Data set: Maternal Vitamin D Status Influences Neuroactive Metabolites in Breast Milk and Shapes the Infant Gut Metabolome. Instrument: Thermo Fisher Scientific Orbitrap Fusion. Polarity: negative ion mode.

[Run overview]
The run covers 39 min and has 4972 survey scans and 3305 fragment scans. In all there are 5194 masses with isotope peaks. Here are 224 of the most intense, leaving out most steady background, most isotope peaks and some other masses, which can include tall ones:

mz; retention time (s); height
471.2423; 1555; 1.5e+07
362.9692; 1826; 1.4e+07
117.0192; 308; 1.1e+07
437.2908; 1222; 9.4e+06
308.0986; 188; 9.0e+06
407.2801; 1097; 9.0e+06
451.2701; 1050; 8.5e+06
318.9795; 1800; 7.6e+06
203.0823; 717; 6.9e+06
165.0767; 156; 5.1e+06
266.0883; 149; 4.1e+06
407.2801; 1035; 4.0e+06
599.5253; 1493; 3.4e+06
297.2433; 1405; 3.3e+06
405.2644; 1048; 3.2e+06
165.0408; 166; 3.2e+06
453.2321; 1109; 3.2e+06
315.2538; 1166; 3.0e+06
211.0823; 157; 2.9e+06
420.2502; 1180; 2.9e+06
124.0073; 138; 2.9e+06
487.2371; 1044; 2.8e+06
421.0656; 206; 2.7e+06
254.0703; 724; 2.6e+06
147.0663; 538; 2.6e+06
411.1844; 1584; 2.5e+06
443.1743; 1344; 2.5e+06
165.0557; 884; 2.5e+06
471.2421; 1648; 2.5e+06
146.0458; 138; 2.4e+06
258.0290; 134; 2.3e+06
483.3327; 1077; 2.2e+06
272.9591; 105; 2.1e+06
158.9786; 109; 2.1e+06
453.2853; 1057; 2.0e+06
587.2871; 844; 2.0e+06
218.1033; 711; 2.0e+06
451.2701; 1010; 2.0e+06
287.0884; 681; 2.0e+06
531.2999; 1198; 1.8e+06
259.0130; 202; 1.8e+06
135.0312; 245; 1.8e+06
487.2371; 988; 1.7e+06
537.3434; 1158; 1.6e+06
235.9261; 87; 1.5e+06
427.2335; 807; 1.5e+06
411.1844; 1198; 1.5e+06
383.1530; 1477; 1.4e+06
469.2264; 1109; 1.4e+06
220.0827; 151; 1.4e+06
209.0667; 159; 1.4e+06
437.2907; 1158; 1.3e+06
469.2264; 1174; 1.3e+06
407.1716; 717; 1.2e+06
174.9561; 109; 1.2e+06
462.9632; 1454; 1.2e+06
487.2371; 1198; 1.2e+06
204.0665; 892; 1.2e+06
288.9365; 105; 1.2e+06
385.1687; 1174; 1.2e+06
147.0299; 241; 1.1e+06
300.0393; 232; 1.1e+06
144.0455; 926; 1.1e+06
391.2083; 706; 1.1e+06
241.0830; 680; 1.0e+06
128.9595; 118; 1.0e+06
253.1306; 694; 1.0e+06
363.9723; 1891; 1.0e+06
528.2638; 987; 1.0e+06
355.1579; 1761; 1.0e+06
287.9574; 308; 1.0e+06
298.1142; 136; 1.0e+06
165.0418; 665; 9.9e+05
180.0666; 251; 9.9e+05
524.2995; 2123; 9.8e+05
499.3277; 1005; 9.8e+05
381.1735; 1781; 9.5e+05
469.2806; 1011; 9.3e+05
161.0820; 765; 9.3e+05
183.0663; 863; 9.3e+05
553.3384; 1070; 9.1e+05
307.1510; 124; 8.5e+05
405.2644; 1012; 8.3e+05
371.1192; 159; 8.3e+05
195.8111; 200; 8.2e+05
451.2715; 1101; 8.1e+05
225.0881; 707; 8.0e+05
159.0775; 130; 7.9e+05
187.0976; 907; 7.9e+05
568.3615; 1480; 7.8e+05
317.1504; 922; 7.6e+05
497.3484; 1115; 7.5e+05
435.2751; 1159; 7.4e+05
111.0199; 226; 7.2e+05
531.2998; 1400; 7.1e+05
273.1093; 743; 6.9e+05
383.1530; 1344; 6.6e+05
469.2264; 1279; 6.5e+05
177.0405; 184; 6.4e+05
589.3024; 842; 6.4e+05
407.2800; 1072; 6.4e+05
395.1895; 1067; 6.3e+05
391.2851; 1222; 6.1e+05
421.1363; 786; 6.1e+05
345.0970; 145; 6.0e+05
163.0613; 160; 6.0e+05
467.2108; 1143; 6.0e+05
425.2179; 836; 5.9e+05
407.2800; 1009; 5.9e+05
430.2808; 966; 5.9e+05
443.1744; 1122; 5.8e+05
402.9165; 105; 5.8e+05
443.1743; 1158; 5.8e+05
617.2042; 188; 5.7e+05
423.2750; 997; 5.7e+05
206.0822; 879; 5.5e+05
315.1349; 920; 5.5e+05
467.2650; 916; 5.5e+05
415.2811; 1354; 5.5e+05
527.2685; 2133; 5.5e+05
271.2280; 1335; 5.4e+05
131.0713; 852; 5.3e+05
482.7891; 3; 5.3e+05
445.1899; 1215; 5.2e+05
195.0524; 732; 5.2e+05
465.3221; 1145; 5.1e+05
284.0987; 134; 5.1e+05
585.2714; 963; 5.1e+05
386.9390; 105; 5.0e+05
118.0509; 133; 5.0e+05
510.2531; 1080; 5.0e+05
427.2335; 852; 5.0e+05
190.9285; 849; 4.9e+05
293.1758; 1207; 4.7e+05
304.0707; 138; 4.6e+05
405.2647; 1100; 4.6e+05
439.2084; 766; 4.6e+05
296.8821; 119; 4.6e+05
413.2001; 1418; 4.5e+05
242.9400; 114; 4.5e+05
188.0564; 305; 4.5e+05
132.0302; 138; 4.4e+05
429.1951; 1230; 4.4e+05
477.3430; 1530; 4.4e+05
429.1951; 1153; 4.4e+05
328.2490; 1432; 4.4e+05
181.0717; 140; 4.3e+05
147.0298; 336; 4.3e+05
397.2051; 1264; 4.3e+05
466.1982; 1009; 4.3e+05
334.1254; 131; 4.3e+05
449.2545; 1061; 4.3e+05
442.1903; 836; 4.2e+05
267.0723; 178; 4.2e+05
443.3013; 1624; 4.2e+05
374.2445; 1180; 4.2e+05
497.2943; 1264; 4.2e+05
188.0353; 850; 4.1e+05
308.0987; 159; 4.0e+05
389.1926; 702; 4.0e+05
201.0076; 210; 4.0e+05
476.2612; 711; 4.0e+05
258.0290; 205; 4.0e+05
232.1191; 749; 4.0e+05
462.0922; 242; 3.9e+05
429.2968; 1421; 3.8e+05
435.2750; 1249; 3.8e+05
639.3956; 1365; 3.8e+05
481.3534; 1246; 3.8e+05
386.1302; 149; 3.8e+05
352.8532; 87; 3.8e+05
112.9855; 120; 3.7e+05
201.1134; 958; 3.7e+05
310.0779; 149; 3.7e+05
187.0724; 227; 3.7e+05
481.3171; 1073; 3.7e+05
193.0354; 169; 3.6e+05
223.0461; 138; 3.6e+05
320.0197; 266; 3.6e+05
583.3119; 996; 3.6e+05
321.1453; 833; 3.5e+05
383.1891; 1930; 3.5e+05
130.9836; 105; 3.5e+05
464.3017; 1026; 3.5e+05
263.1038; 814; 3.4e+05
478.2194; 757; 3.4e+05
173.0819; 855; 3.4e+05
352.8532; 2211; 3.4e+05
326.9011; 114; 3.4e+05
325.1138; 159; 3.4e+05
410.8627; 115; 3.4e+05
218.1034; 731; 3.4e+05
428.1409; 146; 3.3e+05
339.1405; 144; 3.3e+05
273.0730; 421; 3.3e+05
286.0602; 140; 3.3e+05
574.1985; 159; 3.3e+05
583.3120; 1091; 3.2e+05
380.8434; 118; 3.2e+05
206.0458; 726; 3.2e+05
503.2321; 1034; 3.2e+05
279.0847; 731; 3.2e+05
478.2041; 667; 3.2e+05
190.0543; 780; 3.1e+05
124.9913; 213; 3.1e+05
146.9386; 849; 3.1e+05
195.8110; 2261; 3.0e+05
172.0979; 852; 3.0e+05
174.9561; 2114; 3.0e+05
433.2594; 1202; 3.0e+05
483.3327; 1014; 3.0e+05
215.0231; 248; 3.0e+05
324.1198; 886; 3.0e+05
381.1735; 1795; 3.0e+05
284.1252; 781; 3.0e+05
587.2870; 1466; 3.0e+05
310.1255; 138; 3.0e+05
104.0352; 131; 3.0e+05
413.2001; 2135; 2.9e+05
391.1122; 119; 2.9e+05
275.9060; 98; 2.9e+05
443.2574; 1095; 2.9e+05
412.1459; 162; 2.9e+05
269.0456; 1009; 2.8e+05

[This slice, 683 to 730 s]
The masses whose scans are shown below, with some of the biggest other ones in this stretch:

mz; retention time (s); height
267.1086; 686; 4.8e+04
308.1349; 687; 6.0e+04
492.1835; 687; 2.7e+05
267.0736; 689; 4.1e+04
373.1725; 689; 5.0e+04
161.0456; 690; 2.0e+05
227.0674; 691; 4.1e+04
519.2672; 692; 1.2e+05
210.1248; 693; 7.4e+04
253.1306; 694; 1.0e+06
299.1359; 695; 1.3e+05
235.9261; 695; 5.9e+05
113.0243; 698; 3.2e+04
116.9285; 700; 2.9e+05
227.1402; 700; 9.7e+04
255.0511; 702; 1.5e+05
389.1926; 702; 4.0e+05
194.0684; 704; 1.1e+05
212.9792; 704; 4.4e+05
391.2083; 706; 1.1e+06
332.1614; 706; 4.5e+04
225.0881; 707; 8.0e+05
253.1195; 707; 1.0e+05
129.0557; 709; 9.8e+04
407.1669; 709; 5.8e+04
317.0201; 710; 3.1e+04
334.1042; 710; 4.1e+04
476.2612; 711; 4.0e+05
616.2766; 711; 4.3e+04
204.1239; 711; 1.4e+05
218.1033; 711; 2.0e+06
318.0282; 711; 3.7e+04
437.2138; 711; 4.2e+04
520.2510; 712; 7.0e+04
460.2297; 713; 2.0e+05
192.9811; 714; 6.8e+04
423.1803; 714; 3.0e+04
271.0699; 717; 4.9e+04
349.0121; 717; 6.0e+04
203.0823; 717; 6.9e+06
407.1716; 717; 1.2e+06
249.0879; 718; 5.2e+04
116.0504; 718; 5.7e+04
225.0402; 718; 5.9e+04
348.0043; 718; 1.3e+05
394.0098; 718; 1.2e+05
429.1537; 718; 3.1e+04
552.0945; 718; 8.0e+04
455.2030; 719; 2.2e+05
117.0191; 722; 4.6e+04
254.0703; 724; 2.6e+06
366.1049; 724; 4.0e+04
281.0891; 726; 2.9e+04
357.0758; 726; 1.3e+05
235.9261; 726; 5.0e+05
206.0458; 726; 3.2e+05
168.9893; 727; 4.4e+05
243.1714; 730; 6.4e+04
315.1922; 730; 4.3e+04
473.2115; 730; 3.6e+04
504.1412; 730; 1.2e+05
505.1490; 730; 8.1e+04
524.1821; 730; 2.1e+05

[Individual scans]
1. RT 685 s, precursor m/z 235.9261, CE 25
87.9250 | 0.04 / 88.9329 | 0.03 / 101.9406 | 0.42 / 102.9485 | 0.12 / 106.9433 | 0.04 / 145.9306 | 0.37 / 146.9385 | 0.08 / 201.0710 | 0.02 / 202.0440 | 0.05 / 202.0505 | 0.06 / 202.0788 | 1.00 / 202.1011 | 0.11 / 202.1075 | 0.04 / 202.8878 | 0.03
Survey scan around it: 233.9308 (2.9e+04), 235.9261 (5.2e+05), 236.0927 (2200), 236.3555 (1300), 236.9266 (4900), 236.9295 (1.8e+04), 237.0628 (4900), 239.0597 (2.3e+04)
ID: Likely inorganic or metal-containing ion. Estimated probability 0.80.

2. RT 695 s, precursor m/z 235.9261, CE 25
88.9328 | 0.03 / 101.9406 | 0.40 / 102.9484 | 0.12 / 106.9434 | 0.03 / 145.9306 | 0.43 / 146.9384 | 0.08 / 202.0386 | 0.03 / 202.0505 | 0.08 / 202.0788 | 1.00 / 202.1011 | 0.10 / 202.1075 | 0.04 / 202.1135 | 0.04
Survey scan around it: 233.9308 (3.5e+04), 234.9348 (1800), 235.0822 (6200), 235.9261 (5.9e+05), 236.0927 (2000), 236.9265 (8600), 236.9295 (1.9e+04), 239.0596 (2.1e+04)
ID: Likely inorganic or metal-containing ion. Estimated probability 0.80.

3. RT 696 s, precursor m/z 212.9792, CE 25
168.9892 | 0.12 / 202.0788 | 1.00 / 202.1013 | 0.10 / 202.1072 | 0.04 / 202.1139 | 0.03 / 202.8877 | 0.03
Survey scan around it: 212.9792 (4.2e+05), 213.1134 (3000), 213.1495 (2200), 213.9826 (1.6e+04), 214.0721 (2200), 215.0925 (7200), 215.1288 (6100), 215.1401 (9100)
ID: Composition C4F7O2-; not identified further. Some main peaks are unassigned, so the spectrum may be mixed.

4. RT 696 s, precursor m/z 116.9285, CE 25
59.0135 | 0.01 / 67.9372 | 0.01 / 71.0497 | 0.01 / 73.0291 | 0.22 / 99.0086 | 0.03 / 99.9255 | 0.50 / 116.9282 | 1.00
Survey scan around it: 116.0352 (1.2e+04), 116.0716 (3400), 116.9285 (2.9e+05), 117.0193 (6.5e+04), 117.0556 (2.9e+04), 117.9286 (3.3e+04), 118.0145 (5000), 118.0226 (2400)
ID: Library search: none. No formula scored well.

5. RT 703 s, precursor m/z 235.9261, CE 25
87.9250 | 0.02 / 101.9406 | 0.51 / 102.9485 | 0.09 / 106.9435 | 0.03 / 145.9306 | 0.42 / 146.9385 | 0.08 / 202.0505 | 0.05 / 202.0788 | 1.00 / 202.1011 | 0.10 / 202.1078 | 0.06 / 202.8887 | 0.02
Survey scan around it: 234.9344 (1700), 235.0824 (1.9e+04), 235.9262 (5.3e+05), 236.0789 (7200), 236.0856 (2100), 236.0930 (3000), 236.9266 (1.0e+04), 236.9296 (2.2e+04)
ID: Likely inorganic or metal-containing ion. Estimated probability 0.80.

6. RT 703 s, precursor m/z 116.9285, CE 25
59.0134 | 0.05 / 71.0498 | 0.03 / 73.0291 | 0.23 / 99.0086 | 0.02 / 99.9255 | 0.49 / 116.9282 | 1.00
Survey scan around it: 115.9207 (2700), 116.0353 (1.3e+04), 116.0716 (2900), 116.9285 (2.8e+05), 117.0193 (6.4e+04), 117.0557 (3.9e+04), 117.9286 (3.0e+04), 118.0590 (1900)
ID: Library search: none. No formula scored well.

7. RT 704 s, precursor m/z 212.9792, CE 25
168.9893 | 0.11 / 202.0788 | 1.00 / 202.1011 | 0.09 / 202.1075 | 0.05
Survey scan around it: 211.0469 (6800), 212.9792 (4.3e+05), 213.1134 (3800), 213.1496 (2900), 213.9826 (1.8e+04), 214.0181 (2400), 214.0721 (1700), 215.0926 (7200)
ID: Composition C4F7O2-; not identified further. Some main peaks are unassigned, so the spectrum may be mixed.

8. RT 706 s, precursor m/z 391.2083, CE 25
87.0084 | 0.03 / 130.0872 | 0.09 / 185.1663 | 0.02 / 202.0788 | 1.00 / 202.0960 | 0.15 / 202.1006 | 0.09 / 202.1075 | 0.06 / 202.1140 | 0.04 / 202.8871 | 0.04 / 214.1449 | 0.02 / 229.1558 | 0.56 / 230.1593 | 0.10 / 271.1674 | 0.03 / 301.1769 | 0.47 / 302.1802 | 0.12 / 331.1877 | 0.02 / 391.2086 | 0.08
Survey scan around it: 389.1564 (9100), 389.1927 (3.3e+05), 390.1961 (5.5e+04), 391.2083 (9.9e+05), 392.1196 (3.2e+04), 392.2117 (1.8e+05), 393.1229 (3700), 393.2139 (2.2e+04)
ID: Tentative composition C17H31N2O8-. Another ion of the same compound would help confirm this. Estimated probability 0.82.
Peak assignments:
130.0872 = C6H12NO2-
229.1558 = C11H21N2O3-
301.1769 = C14H25N2O5- (C3H6O3 lost)
391.2086 = C17H31N2O8- precursor

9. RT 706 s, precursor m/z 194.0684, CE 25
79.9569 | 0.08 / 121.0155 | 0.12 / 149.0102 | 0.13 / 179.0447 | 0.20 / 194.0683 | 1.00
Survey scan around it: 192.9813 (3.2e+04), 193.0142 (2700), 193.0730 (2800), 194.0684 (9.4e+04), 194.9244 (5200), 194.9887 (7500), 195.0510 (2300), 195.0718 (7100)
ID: Ion C7H8N5O2-, likely [M-H]- of C7H9N5O2; structure open. Estimated probability 0.89.
Peak assignments:
121.0155 = C4HN4O- (C3H7NO lost)
179.0447 = C6H5N5O2-•
194.0683 = C7H8N5O2- precursor
Chance of each structure for C7H9N5O2 [M-H]-:
37% Cn1c(=O)[nH]c2c([nH]c(=O)n2C)c1=N
17% Cn1c(=O)[nH]c(=N)c2[nH]c(=O)n(C)c21
14% 8-Aminotheophylline, Cn1c(=O)c2[nH]c(N)nc2n(C)c1=O
32% none of these

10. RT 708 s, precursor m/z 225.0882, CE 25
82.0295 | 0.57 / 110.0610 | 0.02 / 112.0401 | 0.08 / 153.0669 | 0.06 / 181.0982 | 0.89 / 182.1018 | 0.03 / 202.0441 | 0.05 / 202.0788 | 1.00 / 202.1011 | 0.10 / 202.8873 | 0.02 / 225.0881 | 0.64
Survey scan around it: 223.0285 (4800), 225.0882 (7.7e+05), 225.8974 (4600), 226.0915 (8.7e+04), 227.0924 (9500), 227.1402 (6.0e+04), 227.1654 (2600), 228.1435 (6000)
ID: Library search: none. No formula scored well. Precursor loses CO2 to 181.0982.

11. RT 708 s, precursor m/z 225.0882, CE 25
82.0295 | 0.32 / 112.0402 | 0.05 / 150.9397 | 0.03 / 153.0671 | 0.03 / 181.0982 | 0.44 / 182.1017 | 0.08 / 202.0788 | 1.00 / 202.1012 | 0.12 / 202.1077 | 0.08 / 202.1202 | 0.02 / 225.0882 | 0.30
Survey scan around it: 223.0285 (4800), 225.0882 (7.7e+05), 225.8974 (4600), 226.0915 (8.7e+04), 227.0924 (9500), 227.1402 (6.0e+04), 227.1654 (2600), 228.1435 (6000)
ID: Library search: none. No formula scored well. Precursor loses CO2 to 181.0982.

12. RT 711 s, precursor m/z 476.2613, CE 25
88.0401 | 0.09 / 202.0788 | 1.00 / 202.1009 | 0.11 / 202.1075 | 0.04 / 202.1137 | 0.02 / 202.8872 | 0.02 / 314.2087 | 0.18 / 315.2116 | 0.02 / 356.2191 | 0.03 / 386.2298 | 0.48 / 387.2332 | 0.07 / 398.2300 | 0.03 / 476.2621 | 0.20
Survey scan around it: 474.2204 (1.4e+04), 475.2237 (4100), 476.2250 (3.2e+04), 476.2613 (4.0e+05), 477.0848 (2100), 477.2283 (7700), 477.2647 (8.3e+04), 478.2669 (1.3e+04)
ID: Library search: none. No formula scored well. Precursor loses C6H10O5 to 314.2087.

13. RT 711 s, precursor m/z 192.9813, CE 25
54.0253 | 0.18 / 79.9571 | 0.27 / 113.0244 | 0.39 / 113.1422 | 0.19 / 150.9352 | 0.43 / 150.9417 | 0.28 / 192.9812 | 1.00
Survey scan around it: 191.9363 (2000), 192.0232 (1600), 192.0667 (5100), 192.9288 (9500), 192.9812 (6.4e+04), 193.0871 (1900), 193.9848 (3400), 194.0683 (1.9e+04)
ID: Tentative composition C5H5O6S-.

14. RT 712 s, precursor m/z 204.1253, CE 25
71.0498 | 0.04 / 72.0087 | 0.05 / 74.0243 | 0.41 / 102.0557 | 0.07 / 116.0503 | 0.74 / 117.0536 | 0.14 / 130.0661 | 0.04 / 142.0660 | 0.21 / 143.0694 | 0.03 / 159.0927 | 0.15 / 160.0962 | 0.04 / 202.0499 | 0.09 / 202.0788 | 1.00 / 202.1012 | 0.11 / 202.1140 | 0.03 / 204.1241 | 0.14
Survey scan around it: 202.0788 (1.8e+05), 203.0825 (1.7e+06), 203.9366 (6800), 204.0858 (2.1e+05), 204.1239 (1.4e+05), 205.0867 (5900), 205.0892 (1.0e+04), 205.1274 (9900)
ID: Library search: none. No formula scored well. The spectrum may be mixed.

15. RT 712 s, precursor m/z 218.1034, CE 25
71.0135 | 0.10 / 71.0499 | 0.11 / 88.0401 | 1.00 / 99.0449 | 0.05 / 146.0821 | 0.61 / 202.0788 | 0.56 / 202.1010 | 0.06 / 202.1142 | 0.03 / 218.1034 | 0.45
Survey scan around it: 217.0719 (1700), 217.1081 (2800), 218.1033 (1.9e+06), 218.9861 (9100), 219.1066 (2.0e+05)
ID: C9H17NO5, seen as [M-H]-. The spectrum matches pantothenic acid, CC(C)(CO)C(O)C(=O)NCCC(=O)O (MSI level 2).
Peak assignments:
71.0135 = C3H3O2-
71.0499 = C4H7O-
88.0401 = C3H6NO2-
99.0449 = C5H7O2-
146.0821 = C6H12NO3- (C3H4O2 lost)
218.1034 = C9H16NO5- precursor

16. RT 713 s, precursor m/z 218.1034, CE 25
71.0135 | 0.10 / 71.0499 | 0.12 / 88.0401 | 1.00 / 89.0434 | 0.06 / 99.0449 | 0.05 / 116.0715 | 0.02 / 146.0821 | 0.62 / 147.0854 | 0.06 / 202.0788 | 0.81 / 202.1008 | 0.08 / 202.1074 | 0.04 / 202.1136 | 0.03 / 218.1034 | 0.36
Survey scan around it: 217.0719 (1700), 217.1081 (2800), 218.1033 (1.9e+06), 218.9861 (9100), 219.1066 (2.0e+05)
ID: [M-H]- of C9H17NO5; best candidate, uncertain: pantothenic acid, CC(C)(CO)C(O)C(=O)NCCC(=O)O. Estimated probability 0.67. Likely class: Organooxygen compounds.
Peak assignments:
71.0135 = C3H3O2-
71.0499 = C4H7O-
88.0401 = C3H6NO2-
99.0449 = C5H7O2-
146.0821 = C6H12NO3- (C3H4O2 lost)
218.1034 = C9H16NO5- precursor
Chance of each structure for C9H17NO5 [M-H]-:
67% pantothenic acid, CC(C)(CO)C(O)C(=O)NCCC(=O)O
5% CC(C)(CO)C(O)C(=O)OCCC(N)=O
28% none of these

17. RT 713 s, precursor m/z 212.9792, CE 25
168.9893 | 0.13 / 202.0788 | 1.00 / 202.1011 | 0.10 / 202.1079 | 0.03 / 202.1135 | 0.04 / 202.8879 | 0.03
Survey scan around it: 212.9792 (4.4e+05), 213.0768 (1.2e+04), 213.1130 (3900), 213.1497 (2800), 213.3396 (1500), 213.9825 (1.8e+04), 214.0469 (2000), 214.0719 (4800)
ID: Composition C4F7O2-; not identified further. Some main peaks are unassigned, so the spectrum may be mixed.

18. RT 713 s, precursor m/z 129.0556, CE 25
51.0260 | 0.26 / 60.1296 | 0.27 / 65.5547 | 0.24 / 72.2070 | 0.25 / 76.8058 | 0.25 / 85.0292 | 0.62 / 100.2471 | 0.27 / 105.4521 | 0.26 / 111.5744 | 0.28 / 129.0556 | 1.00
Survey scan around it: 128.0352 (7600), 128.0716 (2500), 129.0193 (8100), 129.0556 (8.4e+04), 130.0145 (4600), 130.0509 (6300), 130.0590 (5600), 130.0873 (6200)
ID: Composition C6H9O3-; not identified further. This scan alone may not settle the call. Some main peaks are unassigned, so the spectrum may be mixed.

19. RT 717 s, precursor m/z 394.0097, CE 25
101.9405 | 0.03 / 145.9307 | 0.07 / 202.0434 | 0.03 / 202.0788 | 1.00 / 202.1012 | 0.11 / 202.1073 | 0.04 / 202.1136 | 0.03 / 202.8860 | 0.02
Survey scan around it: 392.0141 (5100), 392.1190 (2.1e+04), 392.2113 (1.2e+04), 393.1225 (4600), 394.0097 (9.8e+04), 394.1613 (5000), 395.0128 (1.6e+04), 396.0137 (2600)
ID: Probably not a sample metabolite as such: copper adduct ion, CuC15H16O7Na-. Estimated probability 0.65.

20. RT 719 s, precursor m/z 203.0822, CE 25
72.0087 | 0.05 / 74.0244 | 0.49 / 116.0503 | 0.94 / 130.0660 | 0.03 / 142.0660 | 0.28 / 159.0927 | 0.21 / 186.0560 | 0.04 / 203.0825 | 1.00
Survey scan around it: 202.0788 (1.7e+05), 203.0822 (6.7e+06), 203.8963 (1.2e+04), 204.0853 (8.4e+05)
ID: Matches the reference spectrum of Tryptophan. Formula C11H12N2O2, ion [M-H]-, structure NC(Cc1c[nH]c2ccccc12)C(=O)O. Belongs to Indoles and derivatives.
Peak assignments:
72.0087 = C2H2NO2-
74.0244 = C2H4NO2- glycinate
116.0503 = C8H6N- (C3H5NO2 lost)
142.0660 = C10H8N- (CH3NO2 lost)
159.0927 = C10H11N2- (CO2 lost)
186.0560 = C11H8NO2- (NH3 lost)
203.0825 = C11H11N2O2- precursor

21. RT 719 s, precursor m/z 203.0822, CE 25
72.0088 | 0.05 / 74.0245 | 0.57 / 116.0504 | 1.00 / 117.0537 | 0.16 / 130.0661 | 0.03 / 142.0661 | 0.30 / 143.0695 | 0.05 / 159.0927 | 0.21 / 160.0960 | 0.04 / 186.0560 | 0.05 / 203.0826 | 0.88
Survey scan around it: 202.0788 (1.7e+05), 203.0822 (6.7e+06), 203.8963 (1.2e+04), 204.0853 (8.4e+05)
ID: Neutral formula C11H12N2O2 ([M-H]-); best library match Tryptophan, SMILES NC(Cc1c[nH]c2ccccc12)C(=O)O.
Peak assignments:
72.0088 = C2H2NO2-
74.0245 = C2H4NO2- glycinate
116.0504 = C8H6N- (C3H5NO2 lost)
130.0661 = C9H8N- (C2H3NO2 lost)
142.0661 = C10H8N- (CH3NO2 lost)
159.0927 = C10H11N2- (CO2 lost)
186.0560 = C11H8NO2- (NH3 lost)
203.0826 = C11H11N2O2- precursor

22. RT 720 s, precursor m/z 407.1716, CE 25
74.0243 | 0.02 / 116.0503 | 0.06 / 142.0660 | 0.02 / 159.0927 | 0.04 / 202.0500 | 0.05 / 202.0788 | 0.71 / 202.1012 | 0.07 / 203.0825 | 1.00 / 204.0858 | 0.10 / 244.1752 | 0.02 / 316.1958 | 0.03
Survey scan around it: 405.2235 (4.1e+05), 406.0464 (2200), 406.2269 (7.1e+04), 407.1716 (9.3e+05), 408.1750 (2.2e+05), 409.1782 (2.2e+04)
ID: Elutes with scan 20, and together they fit one molecule, C11H12N2O2, as [M-H]- there and [2M-H]- here. The ion is then C22H23N4O4-.
Peak assignments:
116.0503 = C8H6N-
202.0500 = C11H8NO3-
203.0825 = C11H11N2O2-

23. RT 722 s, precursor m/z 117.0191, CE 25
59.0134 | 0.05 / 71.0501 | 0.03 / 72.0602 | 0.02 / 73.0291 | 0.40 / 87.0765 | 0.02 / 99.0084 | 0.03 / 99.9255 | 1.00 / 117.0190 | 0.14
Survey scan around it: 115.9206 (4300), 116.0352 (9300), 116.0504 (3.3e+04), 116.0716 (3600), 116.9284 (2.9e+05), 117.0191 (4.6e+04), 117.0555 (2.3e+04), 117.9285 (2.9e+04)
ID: Ion C4H5O4-, likely [M-H]- of C4H6O4; structure open. The spectrum may be mixed.

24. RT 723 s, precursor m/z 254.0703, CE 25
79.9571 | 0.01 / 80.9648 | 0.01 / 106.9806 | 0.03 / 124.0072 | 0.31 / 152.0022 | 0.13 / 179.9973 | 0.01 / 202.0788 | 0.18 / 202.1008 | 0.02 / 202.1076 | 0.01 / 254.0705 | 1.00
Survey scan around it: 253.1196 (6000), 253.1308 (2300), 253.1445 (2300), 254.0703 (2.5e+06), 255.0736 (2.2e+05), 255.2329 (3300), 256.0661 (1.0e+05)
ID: [M-H]- of C8H17NO6S; best candidate, uncertain: CC(C)(CO)C(O)C(=O)NCCS(=O)(=O)O. Estimated probability 0.50. Likely class: Fatty Acyls.
Peak assignments:
106.9806 = C2H3O3S-
124.0072 = C2H6NO3S-
152.0022 = C3H6NO4S-
254.0705 = C8H16NO6S- precursor
Chance of each structure for C8H17NO6S [M-H]-:
50% CC(C)(CO)C(O)C(=O)NCCS(=O)(=O)O
50% none of these

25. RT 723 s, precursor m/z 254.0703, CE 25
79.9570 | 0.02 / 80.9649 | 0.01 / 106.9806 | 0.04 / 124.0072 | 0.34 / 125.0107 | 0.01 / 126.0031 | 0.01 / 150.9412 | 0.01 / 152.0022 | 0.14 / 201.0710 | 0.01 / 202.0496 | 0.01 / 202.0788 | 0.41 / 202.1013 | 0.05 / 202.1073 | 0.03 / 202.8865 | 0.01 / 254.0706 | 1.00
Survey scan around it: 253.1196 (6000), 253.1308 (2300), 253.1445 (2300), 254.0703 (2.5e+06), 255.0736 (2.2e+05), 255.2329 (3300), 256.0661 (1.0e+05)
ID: Composition C8H16NO6S-; not identified further. Estimated probability 0.99. Likely class: Fatty Acyls.
Peak assignments:
106.9806 = C2H3O3S-
124.0072 = C2H6NO3S-
152.0022 = C3H6NO4S-
254.0706 = C8H16NO6S- precursor

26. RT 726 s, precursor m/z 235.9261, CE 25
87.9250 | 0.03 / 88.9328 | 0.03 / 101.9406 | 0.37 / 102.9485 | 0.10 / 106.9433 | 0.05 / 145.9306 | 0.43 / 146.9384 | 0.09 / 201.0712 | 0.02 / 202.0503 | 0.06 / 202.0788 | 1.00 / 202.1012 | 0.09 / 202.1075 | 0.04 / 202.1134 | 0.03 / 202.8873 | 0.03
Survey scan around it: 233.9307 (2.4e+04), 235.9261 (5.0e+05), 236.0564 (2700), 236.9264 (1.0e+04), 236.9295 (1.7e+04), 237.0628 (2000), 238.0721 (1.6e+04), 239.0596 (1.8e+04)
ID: Likely inorganic or metal-containing ion. Estimated probability 0.80.

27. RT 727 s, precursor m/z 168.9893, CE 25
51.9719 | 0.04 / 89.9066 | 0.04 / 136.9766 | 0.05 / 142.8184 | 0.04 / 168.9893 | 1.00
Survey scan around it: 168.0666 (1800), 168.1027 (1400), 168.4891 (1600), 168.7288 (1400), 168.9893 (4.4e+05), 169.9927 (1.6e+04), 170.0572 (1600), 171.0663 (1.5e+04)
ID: Likely inorganic or metal-containing ion. Estimated probability 0.65.

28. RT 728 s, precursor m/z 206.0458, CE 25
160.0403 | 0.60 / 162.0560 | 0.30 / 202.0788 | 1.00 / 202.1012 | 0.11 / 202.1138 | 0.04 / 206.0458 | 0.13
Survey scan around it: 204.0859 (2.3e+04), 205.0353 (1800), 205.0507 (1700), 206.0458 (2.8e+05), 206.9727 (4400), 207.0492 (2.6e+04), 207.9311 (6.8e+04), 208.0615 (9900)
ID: Tentative composition C10H8NO4-. Some main peaks are unassigned, so the spectrum may be mixed.

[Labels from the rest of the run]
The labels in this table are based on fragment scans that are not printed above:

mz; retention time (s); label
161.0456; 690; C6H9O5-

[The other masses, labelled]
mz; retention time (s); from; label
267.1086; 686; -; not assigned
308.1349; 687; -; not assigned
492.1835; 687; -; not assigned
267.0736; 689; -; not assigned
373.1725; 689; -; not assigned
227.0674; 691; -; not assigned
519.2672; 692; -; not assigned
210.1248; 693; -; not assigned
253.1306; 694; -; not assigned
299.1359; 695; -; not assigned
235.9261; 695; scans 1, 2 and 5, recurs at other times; probably an inorganic or metal-containing ion (perhaps background, or a peak's tail)
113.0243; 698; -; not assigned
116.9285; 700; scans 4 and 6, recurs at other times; not assigned (perhaps background, or a peak's tail)
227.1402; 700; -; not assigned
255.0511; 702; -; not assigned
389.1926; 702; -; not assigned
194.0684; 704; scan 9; probably C7H9N5O2 [M-H]-
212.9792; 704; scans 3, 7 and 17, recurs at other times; probably C4F7O2- (the spectrum may be mixed) (perhaps background, or a peak's tail)
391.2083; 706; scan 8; tentatively C17H31N2O8-
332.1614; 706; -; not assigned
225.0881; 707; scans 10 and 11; not assigned
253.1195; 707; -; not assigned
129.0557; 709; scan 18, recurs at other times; probably C6H9O3- (the spectrum may be mixed) (perhaps background, or a peak's tail)
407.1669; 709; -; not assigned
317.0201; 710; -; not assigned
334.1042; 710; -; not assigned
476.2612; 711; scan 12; not assigned
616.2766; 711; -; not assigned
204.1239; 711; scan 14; not assigned
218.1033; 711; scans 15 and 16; putatively pantothenic acid, C9H17NO5 [M-H]-
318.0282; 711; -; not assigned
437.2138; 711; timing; probably [2M-H]- of the molecule that gives 218.1033 (putatively pantothenic acid)
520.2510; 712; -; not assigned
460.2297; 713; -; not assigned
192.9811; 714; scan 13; tentatively C5H5O6S-
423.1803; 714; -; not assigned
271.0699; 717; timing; probably [M-H+HCOONa]- of the molecule that gives 203.0823 (putatively Tryptophan)
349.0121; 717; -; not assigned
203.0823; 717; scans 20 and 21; putatively Tryptophan, C11H12N2O2 [M-H]-
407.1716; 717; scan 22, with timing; probably [2M-H]- of the molecule that gives 203.0823 (putatively Tryptophan)
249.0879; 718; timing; probably [M+HCOO]- of the molecule that gives 203.0823 (putatively Tryptophan)
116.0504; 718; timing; probably an in-source fragment of the molecule that gives 203.0823 (putatively Tryptophan)
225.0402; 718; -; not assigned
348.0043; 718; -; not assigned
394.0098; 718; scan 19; probably a copper adduct ion
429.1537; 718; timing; probably [2M+Na-2H]- of the molecule that gives 203.0823 (putatively Tryptophan)
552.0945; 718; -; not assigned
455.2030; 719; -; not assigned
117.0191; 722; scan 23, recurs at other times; probably C4H6O4 [M-H]- (the spectrum may be mixed) (perhaps background, or a peak's tail)
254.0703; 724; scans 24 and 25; tentatively CC(C)(CO)C(O)C(=O)NCCS(=O)(=O)O, C8H17NO6S [M-H]-
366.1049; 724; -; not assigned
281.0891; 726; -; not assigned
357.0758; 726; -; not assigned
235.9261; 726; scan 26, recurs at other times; probably an inorganic or metal-containing ion (perhaps background, or a peak's tail)
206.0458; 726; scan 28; tentatively C10H8NO4- (the spectrum may be mixed)
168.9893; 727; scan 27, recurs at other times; probably an inorganic or metal-containing ion (perhaps background, or a peak's tail)
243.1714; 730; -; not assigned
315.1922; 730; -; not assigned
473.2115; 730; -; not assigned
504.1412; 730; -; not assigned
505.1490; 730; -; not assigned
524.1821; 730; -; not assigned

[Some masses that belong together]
- At 711 s, 2 masses probably come from one molecule, putatively pantothenic acid (C9H17NO5): 218.1033 [M-H]- and 437.2138 [2M-H]-.
- At 717 s, 6 masses probably come from one molecule, putatively Tryptophan (C11H12N2O2): 203.0823 [M-H]-, 249.0879 [M+HCOO]-, 271.0699 [M-H+HCOONa]-, 407.1716 [2M-H]-, 429.1537 [2M+Na-2H]- and 116.0504 fragment.